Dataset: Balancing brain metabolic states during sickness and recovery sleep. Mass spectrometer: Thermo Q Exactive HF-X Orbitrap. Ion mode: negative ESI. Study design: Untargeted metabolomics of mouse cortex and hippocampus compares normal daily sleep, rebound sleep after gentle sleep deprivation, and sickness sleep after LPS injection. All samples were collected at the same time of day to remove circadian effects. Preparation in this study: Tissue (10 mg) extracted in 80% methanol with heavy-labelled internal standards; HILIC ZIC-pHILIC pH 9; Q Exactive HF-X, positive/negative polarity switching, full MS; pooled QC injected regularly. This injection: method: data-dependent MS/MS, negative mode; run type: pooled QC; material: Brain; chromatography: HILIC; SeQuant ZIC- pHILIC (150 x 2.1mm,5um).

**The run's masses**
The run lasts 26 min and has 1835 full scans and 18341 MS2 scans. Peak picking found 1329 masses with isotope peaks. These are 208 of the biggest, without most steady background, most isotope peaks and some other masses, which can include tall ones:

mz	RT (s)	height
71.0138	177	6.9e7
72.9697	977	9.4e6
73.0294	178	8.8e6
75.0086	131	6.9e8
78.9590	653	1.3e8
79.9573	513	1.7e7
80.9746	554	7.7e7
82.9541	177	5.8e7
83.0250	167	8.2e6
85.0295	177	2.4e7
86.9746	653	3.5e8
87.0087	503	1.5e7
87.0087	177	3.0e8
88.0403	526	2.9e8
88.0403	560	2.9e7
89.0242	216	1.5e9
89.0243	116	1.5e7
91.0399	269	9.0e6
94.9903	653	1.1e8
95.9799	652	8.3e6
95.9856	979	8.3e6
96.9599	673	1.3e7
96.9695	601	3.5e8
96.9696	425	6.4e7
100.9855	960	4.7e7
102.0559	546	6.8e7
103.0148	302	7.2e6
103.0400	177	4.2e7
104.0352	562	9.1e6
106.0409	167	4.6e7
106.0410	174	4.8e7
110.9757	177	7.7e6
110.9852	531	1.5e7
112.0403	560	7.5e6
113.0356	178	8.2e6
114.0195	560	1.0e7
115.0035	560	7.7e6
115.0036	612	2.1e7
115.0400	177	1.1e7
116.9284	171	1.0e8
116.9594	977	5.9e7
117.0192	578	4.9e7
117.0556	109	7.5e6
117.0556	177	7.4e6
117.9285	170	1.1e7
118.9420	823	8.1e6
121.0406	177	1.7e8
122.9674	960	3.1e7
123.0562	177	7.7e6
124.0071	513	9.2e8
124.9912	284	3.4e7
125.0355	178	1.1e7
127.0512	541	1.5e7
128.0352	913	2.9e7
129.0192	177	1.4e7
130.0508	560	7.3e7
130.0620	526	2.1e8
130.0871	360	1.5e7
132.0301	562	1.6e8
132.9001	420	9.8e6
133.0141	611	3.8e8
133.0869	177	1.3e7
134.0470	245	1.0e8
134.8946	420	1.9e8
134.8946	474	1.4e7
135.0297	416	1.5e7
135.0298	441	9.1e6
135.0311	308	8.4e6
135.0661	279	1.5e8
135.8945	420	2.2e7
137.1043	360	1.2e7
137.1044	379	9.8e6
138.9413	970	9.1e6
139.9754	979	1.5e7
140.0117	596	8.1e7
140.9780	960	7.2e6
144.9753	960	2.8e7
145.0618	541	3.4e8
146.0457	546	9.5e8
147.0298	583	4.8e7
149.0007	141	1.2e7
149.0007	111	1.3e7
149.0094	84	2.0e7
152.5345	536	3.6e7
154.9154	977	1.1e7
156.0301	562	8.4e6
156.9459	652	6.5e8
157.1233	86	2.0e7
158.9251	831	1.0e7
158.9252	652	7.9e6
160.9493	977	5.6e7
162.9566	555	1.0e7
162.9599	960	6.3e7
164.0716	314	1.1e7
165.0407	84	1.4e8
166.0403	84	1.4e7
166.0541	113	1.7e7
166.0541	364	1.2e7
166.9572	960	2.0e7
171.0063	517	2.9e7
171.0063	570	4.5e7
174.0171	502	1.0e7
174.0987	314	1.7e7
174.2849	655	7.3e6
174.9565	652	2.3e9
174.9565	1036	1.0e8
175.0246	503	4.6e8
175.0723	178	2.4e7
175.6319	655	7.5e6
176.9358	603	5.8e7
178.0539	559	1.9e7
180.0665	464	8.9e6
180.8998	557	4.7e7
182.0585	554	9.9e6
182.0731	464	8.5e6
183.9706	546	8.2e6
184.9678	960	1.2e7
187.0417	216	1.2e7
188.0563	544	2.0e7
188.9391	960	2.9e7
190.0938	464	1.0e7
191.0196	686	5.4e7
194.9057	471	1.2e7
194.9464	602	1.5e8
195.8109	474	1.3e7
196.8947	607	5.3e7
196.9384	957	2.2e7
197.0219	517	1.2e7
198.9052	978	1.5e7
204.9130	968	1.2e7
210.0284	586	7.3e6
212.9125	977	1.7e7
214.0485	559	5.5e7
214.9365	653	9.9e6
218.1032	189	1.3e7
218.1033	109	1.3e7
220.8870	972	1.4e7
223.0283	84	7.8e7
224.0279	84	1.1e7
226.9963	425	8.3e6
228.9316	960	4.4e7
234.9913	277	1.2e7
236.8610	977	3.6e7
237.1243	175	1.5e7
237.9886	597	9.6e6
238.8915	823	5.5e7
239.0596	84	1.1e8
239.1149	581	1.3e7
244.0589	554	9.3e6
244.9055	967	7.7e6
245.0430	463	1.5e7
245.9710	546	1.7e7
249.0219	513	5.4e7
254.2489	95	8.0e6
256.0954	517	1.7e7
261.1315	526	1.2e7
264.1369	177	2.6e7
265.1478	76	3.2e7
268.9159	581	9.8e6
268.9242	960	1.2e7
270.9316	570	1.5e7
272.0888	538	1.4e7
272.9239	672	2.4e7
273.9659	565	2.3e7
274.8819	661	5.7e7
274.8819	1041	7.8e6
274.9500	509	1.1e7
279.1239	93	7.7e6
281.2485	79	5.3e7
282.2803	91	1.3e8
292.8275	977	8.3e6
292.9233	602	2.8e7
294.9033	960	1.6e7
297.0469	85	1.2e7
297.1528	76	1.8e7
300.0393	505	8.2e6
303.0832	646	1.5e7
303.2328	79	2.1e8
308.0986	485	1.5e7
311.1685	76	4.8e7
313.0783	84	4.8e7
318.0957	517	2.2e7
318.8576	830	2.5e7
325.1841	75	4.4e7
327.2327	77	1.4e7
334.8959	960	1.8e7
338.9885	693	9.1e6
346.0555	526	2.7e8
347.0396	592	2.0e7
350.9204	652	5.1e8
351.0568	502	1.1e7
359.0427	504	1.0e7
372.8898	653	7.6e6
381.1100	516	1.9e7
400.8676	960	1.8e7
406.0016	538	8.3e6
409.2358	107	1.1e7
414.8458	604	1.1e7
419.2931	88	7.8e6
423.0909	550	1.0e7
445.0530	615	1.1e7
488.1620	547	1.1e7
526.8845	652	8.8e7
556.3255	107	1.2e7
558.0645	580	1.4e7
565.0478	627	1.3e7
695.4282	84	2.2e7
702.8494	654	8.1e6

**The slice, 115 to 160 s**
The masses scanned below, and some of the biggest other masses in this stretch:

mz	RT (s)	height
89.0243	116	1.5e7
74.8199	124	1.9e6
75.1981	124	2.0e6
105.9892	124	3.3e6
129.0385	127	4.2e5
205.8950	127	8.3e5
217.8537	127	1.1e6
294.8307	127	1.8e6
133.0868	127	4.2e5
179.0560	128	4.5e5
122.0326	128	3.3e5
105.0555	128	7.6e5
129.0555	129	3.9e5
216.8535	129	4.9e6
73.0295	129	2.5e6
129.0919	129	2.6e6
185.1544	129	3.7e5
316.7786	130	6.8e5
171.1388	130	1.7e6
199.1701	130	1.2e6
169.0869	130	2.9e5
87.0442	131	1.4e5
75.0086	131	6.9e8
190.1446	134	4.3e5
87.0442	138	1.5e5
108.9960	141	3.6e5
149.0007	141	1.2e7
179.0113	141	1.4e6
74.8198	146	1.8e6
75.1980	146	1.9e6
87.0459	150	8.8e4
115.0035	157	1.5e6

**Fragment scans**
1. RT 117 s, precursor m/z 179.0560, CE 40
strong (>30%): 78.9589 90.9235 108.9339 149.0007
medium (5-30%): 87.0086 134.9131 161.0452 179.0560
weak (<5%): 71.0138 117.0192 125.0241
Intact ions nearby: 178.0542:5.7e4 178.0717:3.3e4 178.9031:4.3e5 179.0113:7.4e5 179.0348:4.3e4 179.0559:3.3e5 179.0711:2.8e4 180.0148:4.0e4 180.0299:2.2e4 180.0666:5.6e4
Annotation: Best ion formula, uncertain: C6H11O6-. Much of the strong signal is not assigned to this ion. The spectrum may be mixed.

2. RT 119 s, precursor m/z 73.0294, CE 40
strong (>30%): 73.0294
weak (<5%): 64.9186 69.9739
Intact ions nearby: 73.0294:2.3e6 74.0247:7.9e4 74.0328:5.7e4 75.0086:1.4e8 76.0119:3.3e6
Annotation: Composition C3H5O2-; not identified further. May be an in-source fragment.

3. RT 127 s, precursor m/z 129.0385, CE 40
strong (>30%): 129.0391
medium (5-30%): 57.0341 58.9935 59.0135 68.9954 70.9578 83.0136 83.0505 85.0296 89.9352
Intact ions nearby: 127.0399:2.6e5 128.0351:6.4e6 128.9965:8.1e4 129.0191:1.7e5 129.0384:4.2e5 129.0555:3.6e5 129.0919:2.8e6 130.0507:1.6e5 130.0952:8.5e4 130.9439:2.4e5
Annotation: Best ion formula, uncertain: C5H6NO3-. What was isolated is the M+1 isotope of that ion. The spectrum may be mixed.

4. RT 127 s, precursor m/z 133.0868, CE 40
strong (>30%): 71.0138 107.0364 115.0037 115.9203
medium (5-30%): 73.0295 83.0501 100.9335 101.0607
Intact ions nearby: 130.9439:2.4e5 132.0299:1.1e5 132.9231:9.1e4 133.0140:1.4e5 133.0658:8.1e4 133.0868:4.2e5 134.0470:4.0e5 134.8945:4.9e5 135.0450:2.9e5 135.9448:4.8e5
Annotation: Best ion formula, uncertain: C6H13O3-.

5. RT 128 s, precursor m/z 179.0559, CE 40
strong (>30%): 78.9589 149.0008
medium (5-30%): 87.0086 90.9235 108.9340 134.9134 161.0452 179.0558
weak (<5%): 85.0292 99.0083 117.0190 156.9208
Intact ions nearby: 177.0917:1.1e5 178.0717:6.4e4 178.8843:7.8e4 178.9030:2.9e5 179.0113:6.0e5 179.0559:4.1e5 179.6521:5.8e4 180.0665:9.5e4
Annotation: Best ion formula, uncertain: C6H11O6-. Much of the strong signal is not assigned to this ion. The spectrum may be mixed.

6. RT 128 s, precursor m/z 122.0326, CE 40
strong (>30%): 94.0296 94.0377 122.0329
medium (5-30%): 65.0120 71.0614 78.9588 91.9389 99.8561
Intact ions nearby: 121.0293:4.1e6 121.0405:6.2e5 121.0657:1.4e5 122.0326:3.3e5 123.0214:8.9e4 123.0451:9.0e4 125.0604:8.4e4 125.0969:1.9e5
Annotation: Losses from the precursor: CO to 94.0377. No confident formula. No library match.

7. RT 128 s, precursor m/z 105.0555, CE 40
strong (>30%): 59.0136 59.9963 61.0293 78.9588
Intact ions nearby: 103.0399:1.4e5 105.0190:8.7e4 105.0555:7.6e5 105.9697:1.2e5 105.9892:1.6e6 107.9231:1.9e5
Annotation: Tentatively Diethylene glycol, OCCOCCO or a related isomer (C4H10O3, [M-H]-). (p = 0.51). Likely class: Organooxygen compounds.
Ranked candidates for C4H10O3 [M-H]-:
- Diethylene glycol, OCCOCCO 0.46
- something else 0.54
Fragment ions:
- m/z 59.0136 C2H3O2- (C2H6O lost)
- m/z 61.0293 C2H5O2- (C2H4O lost)

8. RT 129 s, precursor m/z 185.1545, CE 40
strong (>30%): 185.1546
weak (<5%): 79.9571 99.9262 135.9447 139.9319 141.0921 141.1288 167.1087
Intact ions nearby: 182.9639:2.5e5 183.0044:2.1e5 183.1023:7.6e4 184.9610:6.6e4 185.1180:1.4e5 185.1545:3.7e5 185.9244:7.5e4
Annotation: Tentatively the lipid FA 11:0 (C11H22O2, [M-H]-).

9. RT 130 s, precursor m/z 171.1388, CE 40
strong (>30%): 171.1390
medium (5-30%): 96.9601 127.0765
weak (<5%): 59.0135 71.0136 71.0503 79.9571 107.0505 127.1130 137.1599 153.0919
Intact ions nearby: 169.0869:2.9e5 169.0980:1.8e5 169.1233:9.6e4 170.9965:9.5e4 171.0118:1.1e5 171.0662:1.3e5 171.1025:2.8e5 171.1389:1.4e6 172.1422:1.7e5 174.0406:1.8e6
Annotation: Ion C10H19O2-, likely [M-H]- of C10H20O2; structure open.

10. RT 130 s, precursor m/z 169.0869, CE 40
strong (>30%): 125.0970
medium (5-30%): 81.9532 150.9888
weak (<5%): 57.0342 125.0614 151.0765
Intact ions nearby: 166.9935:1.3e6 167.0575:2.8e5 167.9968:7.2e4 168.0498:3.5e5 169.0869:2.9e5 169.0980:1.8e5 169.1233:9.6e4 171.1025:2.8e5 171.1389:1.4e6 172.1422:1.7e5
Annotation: Ion C9H13O3-, likely [M-H]- of C9H14O3; structure open. This scan alone may not settle the call. (p = 0.90).
Ranked candidates for C9H14O3 [M-H]-:
- CC(=O)C1CC(C(=O)O)C1(C)C 0.13
- 2,2-dimethyl-4-oxocyclohexane-1-carboxylic acid, CC1(C)CC(=O)CCC1C(=O)O 0.07
- 3,3-dimethyl-4-oxocyclohexane-1-carboxylic acid, CC1(C)CC(C(=O)O)CCC1=O 0.04
- 2,2-dimethyl-5-oxocyclohexane-1-carboxylic acid, CC1(C)CCC(=O)CC1C(=O)O 0.04
- 1-methyl-2-oxabicyclo[2.2.2]octane-3-carboxylic acid, CC12CCC(CC1)C(C(=O)O)O2 0.03
- something else 0.69
Fragment ions:
- m/z 125.0614 C7H9O2- (C2H4O lost)
- m/z 125.0970 C8H13O- (CO2 lost)

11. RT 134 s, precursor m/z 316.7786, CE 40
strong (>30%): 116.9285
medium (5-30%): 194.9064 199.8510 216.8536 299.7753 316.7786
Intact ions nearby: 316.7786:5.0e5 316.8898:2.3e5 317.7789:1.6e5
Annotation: Likely inorganic or metal-containing ion. (p = 0.80)

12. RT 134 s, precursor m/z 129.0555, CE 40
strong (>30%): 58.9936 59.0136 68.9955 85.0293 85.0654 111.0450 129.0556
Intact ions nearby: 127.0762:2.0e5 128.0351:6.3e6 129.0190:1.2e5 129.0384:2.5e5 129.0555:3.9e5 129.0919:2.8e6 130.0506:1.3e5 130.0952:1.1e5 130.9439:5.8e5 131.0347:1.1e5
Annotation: Best ion formula, uncertain: C6H9O3-. (p = 0.77) The spectrum may be mixed.
Fragment ions:
- m/z 59.0136 C2H3O2- (C4H6O lost)
- m/z 85.0293 C4H5O2- (C2H4O lost)
- m/z 85.0654 C5H9O- (CO2 lost)
- m/z 111.0450 C6H7O2- (H2O lost)
- m/z 129.0556 C6H9O3- precursor

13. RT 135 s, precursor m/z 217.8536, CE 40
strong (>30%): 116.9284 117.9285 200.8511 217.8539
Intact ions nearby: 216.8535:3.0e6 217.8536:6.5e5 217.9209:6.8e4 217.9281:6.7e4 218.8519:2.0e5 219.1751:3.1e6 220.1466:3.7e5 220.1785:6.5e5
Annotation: Likely inorganic or metal-containing ion. (p = 0.80)

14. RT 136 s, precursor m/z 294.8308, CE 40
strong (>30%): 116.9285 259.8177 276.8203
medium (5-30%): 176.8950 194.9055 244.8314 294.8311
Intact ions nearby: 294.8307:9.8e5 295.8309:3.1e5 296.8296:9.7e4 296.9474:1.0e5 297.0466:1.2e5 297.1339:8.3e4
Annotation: Likely inorganic or metal-containing ion. (p = 0.80)

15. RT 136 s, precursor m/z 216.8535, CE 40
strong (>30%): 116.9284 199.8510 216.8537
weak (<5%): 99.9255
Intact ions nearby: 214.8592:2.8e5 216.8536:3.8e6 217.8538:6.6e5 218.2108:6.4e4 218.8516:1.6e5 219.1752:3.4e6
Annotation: Likely inorganic or metal-containing ion. (p = 0.80)

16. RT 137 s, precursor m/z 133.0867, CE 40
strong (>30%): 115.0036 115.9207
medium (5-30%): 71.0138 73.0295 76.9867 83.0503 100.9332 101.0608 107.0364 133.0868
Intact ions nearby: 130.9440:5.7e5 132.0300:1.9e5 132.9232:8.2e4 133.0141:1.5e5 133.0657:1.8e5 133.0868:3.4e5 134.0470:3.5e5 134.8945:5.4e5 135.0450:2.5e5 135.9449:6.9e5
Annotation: Best ion formula, uncertain: C6H13O3-. The spectrum may be mixed.

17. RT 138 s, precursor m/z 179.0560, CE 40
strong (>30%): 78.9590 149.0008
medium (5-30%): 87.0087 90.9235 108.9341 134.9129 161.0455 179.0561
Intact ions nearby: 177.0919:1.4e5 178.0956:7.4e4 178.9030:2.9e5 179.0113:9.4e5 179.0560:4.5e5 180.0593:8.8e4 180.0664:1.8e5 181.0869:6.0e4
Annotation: Fragments with one fitting formula: 161.0455 C6H9O5-, 87.0087 C3H3O3-. No confident formula. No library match. The spectrum may be mixed.

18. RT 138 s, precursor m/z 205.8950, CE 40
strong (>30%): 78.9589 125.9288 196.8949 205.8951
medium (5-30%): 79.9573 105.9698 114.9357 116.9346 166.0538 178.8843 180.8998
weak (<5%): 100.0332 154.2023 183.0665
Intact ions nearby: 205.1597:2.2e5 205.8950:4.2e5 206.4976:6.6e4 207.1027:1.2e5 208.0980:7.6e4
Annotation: Likely inorganic or metal-containing ion. (p = 0.80)

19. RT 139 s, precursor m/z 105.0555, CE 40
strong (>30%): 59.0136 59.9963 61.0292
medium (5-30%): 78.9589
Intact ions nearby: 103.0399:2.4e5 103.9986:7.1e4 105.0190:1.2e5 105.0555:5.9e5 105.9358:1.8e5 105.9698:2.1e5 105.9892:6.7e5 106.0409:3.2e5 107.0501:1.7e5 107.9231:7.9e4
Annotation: Tentatively Diethylene glycol, OCCOCCO or a related isomer (C4H10O3, [M-H]-). (p = 0.51).
Ranked candidates for C4H10O3 [M-H]-:
- Diethylene glycol, OCCOCCO 0.47
- something else 0.53
Fragment ions:
- m/z 59.0136 C2H3O2- (C2H6O lost)
- m/z 61.0292 C2H5O2- (C2H4O lost)

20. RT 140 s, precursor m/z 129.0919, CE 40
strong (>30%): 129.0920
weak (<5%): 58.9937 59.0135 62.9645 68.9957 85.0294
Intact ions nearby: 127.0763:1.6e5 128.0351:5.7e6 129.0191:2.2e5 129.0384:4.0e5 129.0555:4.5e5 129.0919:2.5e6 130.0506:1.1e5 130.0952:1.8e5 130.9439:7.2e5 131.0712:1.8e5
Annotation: Ion C7H13O2-, likely [M-H]- of C7H14O2; structure open.

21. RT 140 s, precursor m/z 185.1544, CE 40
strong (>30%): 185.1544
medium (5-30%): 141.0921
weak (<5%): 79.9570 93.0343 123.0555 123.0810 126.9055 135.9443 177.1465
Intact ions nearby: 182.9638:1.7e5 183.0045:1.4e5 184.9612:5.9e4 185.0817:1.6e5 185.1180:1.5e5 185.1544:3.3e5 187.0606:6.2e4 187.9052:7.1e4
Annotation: Best ion formula, uncertain: C11H21O2-. The spectrum may be mixed.

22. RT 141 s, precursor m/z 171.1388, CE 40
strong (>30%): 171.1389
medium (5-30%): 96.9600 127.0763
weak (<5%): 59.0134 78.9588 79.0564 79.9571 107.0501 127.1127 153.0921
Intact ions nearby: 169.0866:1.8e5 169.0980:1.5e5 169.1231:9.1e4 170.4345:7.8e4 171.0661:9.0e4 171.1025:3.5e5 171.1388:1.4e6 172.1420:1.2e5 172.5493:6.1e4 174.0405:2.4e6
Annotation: Ion C10H19O2-, likely [M-H]- of C10H20O2; structure open.

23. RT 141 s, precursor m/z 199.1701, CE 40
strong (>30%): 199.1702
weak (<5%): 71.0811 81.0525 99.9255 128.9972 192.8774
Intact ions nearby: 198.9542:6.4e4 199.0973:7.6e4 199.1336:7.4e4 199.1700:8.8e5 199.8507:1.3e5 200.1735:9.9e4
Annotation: Composition C12H23O2-; not identified further.

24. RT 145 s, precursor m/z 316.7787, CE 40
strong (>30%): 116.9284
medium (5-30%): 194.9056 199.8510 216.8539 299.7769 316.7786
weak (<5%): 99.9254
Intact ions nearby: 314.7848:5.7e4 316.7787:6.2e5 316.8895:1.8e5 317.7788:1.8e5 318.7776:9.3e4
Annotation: Likely inorganic or metal-containing ion. (p = 0.80)

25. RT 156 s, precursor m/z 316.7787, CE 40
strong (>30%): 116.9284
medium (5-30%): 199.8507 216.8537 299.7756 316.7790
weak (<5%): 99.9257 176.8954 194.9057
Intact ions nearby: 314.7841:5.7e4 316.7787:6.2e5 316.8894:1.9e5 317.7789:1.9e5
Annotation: Likely inorganic or metal-containing ion. (p = 0.80)

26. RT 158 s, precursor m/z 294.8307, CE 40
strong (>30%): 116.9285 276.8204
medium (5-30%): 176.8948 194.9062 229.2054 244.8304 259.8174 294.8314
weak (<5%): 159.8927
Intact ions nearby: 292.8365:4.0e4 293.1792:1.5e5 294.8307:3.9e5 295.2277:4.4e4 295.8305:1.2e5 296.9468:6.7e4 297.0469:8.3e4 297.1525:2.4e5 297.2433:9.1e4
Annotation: Likely inorganic or metal-containing ion. (p = 0.80)

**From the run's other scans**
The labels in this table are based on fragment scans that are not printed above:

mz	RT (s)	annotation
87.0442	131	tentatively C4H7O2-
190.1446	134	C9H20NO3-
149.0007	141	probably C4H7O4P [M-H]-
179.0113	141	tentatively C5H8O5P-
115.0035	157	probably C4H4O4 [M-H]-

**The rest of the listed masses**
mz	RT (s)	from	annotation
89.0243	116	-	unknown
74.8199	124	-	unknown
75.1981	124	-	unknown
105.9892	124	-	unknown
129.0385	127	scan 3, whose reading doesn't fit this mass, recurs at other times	unknown (perhaps background, or a peak's tail)
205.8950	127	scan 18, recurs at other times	probably an inorganic or metal-containing ion (perhaps background, or a peak's tail)
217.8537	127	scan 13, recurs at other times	probably an inorganic or metal-containing ion (perhaps background, or a peak's tail)
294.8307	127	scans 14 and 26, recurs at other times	probably an inorganic or metal-containing ion (perhaps background, or a peak's tail)
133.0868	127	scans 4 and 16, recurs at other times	tentatively C6H13O3- (perhaps background, or a peak's tail)
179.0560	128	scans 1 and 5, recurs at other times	tentatively C6H11O6- (the spectrum may be mixed) (perhaps background, or a peak's tail)
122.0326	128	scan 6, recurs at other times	unknown (perhaps background, or a peak's tail)
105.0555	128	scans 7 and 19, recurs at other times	tentatively Diethylene glycol or an isomer, C4H10O3 [M-H]-, usually a lab contaminant (perhaps background, or a peak's tail)
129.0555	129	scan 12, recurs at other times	tentatively C6H9O3- (the spectrum may be mixed) (perhaps background, or a peak's tail)
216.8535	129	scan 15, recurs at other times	probably an inorganic or metal-containing ion (perhaps background, or a peak's tail)
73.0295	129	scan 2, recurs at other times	probably C3H5O2- (perhaps background, or a peak's tail)
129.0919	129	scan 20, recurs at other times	probably C7H14O2 [M-H]- (perhaps background, or a peak's tail)
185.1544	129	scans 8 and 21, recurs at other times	tentatively FA 11:0, C11H22O2 [M-H]- (perhaps background, or a peak's tail)
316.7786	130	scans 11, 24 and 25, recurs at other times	probably an inorganic or metal-containing ion (perhaps background, or a peak's tail)
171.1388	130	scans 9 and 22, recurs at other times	probably C10H20O2 [M-H]- (perhaps background, or a peak's tail)
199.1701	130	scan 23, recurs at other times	probably C12H23O2- (perhaps background, or a peak's tail)
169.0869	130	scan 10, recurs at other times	probably C9H14O3 [M-H]- (perhaps background, or a peak's tail)
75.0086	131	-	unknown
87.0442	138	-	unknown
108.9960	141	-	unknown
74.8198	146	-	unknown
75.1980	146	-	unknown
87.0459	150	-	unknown